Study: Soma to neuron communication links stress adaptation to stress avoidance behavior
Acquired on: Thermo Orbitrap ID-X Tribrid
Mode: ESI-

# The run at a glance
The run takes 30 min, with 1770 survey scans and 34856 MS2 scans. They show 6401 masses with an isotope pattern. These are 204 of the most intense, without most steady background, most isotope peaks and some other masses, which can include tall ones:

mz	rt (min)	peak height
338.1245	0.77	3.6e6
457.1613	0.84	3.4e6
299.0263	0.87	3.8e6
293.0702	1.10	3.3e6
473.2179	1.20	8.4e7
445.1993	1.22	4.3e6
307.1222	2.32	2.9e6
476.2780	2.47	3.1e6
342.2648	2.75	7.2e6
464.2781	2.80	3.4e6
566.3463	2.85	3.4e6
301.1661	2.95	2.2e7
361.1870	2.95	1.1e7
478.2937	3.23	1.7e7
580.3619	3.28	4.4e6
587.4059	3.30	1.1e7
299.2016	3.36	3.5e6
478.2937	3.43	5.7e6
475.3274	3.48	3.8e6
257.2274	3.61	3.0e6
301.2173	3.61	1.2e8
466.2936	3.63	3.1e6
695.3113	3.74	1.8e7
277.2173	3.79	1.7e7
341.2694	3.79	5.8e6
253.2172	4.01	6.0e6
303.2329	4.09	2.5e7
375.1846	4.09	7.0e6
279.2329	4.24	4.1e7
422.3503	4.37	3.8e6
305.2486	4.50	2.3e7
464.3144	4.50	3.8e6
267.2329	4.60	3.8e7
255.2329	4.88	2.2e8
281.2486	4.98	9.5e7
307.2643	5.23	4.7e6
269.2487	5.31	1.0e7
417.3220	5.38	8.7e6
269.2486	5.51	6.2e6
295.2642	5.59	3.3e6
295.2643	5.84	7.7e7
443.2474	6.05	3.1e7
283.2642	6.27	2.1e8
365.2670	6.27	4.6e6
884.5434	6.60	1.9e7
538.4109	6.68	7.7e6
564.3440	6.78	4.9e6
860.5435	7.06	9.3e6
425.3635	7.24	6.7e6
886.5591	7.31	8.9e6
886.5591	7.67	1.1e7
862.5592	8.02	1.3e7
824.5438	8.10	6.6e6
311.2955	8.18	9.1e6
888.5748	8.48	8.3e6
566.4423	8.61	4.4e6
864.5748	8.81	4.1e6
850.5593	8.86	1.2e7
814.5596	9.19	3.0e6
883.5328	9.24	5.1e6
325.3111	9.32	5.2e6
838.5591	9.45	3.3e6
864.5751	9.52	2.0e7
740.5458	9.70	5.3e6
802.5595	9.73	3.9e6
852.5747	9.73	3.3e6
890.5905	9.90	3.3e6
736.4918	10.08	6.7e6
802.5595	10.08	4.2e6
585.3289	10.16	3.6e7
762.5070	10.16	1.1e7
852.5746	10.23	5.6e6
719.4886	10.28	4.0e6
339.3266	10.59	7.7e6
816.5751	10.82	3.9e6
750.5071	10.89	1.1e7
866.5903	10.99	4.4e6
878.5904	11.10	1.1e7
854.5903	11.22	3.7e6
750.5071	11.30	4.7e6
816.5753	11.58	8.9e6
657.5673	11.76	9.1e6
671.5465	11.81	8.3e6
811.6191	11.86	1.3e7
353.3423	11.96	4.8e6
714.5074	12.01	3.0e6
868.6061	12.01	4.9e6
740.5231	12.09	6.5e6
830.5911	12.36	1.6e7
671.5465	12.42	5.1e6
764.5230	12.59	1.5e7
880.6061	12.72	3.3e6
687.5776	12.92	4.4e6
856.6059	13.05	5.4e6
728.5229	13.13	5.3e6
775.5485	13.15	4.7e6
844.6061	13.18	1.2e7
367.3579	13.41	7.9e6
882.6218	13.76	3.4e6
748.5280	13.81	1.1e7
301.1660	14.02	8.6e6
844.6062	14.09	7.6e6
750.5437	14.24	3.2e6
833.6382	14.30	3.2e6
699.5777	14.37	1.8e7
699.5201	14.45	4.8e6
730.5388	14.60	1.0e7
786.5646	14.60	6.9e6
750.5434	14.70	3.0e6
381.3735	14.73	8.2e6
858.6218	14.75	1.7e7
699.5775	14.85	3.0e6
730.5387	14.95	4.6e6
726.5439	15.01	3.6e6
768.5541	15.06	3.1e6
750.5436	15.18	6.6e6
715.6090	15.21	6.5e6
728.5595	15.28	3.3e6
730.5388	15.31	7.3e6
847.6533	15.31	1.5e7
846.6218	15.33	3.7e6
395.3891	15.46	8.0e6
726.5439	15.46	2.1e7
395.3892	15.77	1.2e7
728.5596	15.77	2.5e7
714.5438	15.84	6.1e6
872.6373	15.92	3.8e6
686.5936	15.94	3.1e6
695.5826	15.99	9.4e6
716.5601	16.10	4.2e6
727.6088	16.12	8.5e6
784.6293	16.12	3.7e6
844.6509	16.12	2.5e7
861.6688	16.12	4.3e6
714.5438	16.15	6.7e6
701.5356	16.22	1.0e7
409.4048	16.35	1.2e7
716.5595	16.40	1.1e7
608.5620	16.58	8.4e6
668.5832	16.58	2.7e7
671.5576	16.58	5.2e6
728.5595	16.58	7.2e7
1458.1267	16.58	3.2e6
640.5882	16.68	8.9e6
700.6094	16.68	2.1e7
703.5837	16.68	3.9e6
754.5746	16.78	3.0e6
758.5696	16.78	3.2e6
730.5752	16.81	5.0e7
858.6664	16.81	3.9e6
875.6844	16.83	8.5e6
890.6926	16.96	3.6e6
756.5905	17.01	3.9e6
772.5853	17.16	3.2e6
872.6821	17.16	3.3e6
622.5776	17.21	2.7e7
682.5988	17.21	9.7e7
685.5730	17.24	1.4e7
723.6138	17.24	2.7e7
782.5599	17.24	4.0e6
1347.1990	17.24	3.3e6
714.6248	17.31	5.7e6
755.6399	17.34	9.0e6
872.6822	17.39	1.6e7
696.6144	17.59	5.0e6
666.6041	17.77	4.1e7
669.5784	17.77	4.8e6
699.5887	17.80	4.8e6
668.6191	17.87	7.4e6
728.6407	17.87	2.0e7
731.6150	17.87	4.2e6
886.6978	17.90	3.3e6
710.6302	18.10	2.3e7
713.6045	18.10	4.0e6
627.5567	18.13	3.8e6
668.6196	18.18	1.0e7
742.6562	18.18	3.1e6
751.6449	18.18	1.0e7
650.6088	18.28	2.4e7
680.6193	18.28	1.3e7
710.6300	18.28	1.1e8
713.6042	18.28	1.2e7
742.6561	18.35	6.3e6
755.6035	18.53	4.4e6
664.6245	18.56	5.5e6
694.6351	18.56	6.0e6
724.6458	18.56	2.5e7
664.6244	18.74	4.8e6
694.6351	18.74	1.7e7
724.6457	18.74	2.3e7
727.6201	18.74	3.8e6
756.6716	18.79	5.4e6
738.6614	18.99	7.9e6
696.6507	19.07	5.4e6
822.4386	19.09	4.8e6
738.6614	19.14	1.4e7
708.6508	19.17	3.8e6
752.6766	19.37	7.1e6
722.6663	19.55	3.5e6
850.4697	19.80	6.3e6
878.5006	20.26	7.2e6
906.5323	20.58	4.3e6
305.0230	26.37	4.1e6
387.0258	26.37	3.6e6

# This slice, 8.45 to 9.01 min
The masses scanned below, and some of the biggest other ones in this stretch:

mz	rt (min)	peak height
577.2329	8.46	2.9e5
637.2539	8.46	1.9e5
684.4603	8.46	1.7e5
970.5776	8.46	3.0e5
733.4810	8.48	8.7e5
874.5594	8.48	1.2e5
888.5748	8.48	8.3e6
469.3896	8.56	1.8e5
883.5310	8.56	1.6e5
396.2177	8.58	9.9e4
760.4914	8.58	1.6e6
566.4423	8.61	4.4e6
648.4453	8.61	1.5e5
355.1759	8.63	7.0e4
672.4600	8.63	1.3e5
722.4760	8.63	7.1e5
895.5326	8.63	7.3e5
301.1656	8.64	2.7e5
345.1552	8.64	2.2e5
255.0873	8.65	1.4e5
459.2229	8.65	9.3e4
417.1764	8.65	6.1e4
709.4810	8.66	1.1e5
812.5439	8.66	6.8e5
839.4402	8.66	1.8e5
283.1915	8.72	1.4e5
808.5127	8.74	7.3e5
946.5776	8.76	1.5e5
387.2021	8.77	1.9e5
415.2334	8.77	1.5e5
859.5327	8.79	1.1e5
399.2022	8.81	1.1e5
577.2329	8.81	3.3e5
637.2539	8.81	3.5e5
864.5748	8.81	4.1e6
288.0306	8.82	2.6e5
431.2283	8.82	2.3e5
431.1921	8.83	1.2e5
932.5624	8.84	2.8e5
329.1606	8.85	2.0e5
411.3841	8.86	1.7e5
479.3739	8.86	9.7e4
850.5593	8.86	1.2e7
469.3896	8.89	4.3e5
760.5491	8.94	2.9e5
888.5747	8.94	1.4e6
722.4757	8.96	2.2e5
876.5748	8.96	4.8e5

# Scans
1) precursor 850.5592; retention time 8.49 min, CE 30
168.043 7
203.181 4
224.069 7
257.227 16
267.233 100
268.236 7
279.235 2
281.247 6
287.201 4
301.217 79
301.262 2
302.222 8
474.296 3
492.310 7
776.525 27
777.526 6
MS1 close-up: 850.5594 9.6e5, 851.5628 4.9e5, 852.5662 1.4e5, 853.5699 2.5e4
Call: PC 17:1_20:5, C45H78NO8P, [M+CH3COO]-; phosphatidylcholine by its class-specific fragments. Chain lengths come from the fragments; sn-positions and double-bond positions are open.
Assigned peaks:
776.525: C44H75NO8P- (C3H6O2 lost)
492.310: C24H47NO7P-
301.217: C20H29O2-
287.201: C19H27O2-
267.233: C17H31O2-
257.227: C19H29-
224.069: C7H15NO5P-
168.043: C4H11NO4P-

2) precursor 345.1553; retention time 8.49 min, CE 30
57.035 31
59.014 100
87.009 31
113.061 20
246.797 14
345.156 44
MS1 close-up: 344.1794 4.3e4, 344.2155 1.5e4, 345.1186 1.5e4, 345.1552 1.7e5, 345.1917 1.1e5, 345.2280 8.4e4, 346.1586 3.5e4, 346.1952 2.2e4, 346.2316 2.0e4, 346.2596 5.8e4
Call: Ion formula C16H25O8-; adduct and structure open.
Assigned peaks:
345.156: precursor
113.061: C6H9O2-
87.009: C3H3O3-
59.014: C2H3O2-
57.035: C3H5O-

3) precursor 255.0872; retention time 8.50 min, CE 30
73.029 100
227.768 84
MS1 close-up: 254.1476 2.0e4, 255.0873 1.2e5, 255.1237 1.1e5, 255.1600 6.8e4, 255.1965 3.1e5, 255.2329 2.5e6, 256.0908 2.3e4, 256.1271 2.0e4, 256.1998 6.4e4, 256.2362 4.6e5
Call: Ion formula C12H15O6-; adduct and structure open. Another ion of the same compound would help confirm this.
Assigned peaks:
73.029: C3H5O2-

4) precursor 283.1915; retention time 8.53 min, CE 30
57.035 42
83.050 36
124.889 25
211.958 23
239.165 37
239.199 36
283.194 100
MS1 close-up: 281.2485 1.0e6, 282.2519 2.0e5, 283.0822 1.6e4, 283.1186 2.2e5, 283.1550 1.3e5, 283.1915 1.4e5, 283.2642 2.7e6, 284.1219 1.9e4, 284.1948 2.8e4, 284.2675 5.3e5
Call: Ion formula C16H27O4-; adduct and structure open.
Assigned peaks:
283.194: precursor
239.165: C14H23O3- (C2H4O lost)
83.050: C5H7O-
57.035: C3H5O-

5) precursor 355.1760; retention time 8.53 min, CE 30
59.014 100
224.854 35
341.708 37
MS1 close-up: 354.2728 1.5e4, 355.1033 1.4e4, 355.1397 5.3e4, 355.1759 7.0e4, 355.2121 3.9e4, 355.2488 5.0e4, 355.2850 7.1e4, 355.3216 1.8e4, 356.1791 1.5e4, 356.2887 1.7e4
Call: Best ion formula, uncertain: C18H27O7-. The spectrum may be mixed.
Assigned peaks:
59.014: C2H3O2-

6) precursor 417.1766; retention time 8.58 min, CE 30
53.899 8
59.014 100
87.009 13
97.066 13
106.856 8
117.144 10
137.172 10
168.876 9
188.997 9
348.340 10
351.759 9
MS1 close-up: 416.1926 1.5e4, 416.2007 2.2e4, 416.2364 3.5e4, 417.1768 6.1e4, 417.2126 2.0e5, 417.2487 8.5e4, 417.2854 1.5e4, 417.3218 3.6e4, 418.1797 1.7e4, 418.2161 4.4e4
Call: Best ion formula, uncertain: C19H29O10-. A better scan would help confirm this. The spectrum may be mixed.
Assigned peaks:
97.066: C6H9O-
87.009: C3H3O3-
59.014: C2H3O2-

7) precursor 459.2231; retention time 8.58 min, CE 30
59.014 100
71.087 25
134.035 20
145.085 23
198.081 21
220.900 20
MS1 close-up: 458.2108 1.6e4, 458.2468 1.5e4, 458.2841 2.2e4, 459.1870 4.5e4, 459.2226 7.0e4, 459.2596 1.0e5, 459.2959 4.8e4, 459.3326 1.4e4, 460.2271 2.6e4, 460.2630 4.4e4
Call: Best ion formula, uncertain: C22H35O10-. A better scan would help confirm this. The spectrum may be mixed.
Assigned peaks:
71.087: C5H11-
59.014: C2H3O2-

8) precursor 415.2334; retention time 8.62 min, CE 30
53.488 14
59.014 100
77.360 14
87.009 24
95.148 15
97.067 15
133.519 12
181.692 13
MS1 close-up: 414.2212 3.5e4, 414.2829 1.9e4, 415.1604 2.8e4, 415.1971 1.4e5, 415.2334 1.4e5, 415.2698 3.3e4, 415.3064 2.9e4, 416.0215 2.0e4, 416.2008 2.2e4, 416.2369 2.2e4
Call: Ion formula C21H35O8-; adduct and structure open. The spectrum may be mixed.
Assigned peaks:
97.067: C6H9O-
87.009: C3H3O3-
59.014: C2H3O2-

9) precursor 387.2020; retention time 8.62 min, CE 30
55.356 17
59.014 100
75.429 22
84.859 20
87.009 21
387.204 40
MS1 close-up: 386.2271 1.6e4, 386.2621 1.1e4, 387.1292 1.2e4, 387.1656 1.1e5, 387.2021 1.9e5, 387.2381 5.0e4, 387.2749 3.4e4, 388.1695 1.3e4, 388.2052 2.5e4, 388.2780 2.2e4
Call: Ion formula C19H31O8-; adduct and structure open. The spectrum may be mixed.
Assigned peaks:
387.204: precursor
87.009: C3H3O3-
59.014: C2H3O2-

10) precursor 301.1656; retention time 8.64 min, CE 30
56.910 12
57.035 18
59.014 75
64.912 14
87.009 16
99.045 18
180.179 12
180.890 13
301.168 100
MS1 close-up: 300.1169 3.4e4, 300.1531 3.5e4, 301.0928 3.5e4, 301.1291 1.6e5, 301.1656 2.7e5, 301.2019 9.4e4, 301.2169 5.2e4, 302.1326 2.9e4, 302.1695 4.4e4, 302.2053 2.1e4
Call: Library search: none. Ranked ion formulas (unconfirmed): C15H25O6-, score 0.81. Under C15H25O6-: peaks explained: 99.045 C5H7O2-, 87.009 C3H3O3-, 59.014 C2H3O2-, 57.035 C3H5O-. The spectrum may be mixed.

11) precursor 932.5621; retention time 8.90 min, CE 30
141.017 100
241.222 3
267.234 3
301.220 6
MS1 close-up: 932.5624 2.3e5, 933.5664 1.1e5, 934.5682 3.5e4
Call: Best ion formula, uncertain: C49H84NNaO12P-. Another ion of the same compound would help confirm this.
Assigned peaks:
141.017: C4H6NaO4-

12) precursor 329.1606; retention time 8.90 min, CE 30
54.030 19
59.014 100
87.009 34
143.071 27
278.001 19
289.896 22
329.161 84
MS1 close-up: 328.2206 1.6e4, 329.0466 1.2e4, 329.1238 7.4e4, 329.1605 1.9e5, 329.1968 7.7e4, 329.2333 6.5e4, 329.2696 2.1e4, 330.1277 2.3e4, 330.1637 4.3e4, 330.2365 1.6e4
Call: Ion formula C16H25O7-; adduct and structure open. A better scan would help confirm this. The spectrum may be mixed.
Assigned peaks:
329.161: precursor
143.071: C7H11O3-
87.009: C3H3O3-
59.014: C2H3O2-

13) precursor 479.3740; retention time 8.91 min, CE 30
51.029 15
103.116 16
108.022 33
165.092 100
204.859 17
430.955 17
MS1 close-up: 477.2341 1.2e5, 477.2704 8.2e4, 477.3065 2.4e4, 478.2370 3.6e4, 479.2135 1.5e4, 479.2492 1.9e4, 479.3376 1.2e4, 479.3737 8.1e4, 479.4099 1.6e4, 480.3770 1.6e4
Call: C29H51O5-; most likely C29H52O5 as [M-H]-. No structure assigned. A better scan would help confirm this.
Assigned peaks:
165.092: C10H13O2-
108.022: C6H4O2-•

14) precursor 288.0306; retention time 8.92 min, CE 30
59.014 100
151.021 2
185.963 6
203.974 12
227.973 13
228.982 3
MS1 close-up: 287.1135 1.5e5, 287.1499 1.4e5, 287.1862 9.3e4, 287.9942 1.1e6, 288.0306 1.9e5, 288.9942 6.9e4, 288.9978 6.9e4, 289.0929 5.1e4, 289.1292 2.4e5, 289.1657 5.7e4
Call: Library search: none. Ranked ion formulas (unconfirmed): C11H12Cl2N3O2-, score 0.09. The spectrum may be mixed.

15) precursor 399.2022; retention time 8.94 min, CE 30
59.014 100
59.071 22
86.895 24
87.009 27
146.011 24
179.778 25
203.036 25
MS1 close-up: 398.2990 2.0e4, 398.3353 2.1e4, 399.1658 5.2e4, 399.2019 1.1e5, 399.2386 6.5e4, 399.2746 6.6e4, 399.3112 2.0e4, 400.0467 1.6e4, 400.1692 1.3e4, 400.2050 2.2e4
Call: Best ion formula, uncertain: C20H31O8-. The spectrum may be mixed.
Assigned peaks:
87.009: C3H3O3-
59.014: C2H3O2-

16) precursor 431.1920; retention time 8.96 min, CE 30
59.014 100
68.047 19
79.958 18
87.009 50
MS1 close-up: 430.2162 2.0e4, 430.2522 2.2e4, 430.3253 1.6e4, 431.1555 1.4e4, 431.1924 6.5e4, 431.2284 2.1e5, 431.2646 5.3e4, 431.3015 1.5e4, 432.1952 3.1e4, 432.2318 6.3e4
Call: Best ion formula, uncertain: C20H31O10-. The spectrum may be mixed.
Assigned peaks:
87.009: C3H3O3-
59.014: C2H3O2-

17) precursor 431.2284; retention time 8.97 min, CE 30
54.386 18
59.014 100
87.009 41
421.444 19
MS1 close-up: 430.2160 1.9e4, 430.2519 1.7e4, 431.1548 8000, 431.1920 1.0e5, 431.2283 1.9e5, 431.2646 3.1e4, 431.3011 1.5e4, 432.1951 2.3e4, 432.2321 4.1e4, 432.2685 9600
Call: Best ion formula, uncertain: C21H35O9-.
Assigned peaks:
87.009: C3H3O3-
59.014: C2H3O2-

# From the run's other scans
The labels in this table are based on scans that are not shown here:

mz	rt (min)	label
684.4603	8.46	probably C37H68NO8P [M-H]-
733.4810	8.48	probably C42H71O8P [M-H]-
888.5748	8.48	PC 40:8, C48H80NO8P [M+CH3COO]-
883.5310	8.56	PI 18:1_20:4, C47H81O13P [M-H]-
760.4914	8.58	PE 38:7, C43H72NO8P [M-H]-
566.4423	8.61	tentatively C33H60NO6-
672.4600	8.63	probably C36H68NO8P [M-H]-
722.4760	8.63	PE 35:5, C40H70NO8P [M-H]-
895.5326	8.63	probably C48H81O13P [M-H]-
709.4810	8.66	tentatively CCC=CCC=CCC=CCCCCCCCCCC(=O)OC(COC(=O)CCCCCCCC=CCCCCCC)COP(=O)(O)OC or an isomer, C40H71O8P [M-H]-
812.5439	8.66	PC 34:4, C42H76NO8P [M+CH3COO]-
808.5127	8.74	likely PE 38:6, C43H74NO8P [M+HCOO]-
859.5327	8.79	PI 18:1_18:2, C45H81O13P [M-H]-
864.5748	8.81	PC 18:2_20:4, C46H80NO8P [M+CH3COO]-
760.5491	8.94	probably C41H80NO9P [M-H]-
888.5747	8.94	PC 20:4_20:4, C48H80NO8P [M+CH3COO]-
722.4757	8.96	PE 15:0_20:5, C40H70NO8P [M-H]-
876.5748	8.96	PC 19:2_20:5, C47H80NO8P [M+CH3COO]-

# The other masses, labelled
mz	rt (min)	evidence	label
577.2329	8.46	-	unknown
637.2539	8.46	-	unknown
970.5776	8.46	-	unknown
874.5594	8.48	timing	probably [M+HCOO]- of the molecule that gives 888.5748 (PC 40:8)
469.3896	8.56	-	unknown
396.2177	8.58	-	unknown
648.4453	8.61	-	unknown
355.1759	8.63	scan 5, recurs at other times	tentatively C18H27O7- (the spectrum may be mixed) (perhaps background, or a peak's tail)
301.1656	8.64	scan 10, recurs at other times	unknown (perhaps background, or a peak's tail)
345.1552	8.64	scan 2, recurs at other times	C16H25O8- (perhaps background, or a peak's tail)
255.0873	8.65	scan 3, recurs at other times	probably C12H15O6- (perhaps background, or a peak's tail)
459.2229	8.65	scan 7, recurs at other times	tentatively C22H35O10- (the spectrum may be mixed) (perhaps background, or a peak's tail)
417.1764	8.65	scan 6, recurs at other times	tentatively C19H29O10- (the spectrum may be mixed) (perhaps background, or a peak's tail)
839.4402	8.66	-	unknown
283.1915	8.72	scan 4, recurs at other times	C16H27O4- (perhaps background, or a peak's tail)
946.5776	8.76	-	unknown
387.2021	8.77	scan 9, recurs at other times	C19H31O8- (the spectrum may be mixed) (perhaps background, or a peak's tail)
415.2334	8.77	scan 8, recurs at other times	C21H35O8- (the spectrum may be mixed) (perhaps background, or a peak's tail)
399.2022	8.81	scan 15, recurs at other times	tentatively C20H31O8- (the spectrum may be mixed) (perhaps background, or a peak's tail)
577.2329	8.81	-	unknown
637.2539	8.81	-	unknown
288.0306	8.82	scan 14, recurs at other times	unknown (perhaps background, or a peak's tail)
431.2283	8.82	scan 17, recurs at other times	tentatively C21H35O9- (perhaps background, or a peak's tail)
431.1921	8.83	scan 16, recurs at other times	tentatively C20H31O10- (the spectrum may be mixed) (perhaps background, or a peak's tail)
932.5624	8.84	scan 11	tentatively C49H84NNaO12P-
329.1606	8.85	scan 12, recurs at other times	probably C16H25O7- (the spectrum may be mixed) (perhaps background, or a peak's tail)
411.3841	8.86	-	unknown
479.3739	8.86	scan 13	probably C29H52O5 [M-H]-
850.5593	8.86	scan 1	PC 17:1_20:5, C45H78NO8P [M+CH3COO]-
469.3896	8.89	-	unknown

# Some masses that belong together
- At 8.48 min, 2 masses probably come from one molecule, PC 40:8 (C48H80NO8P): 888.5748 [M+CH3COO]- and 874.5594 [M+HCOO]-.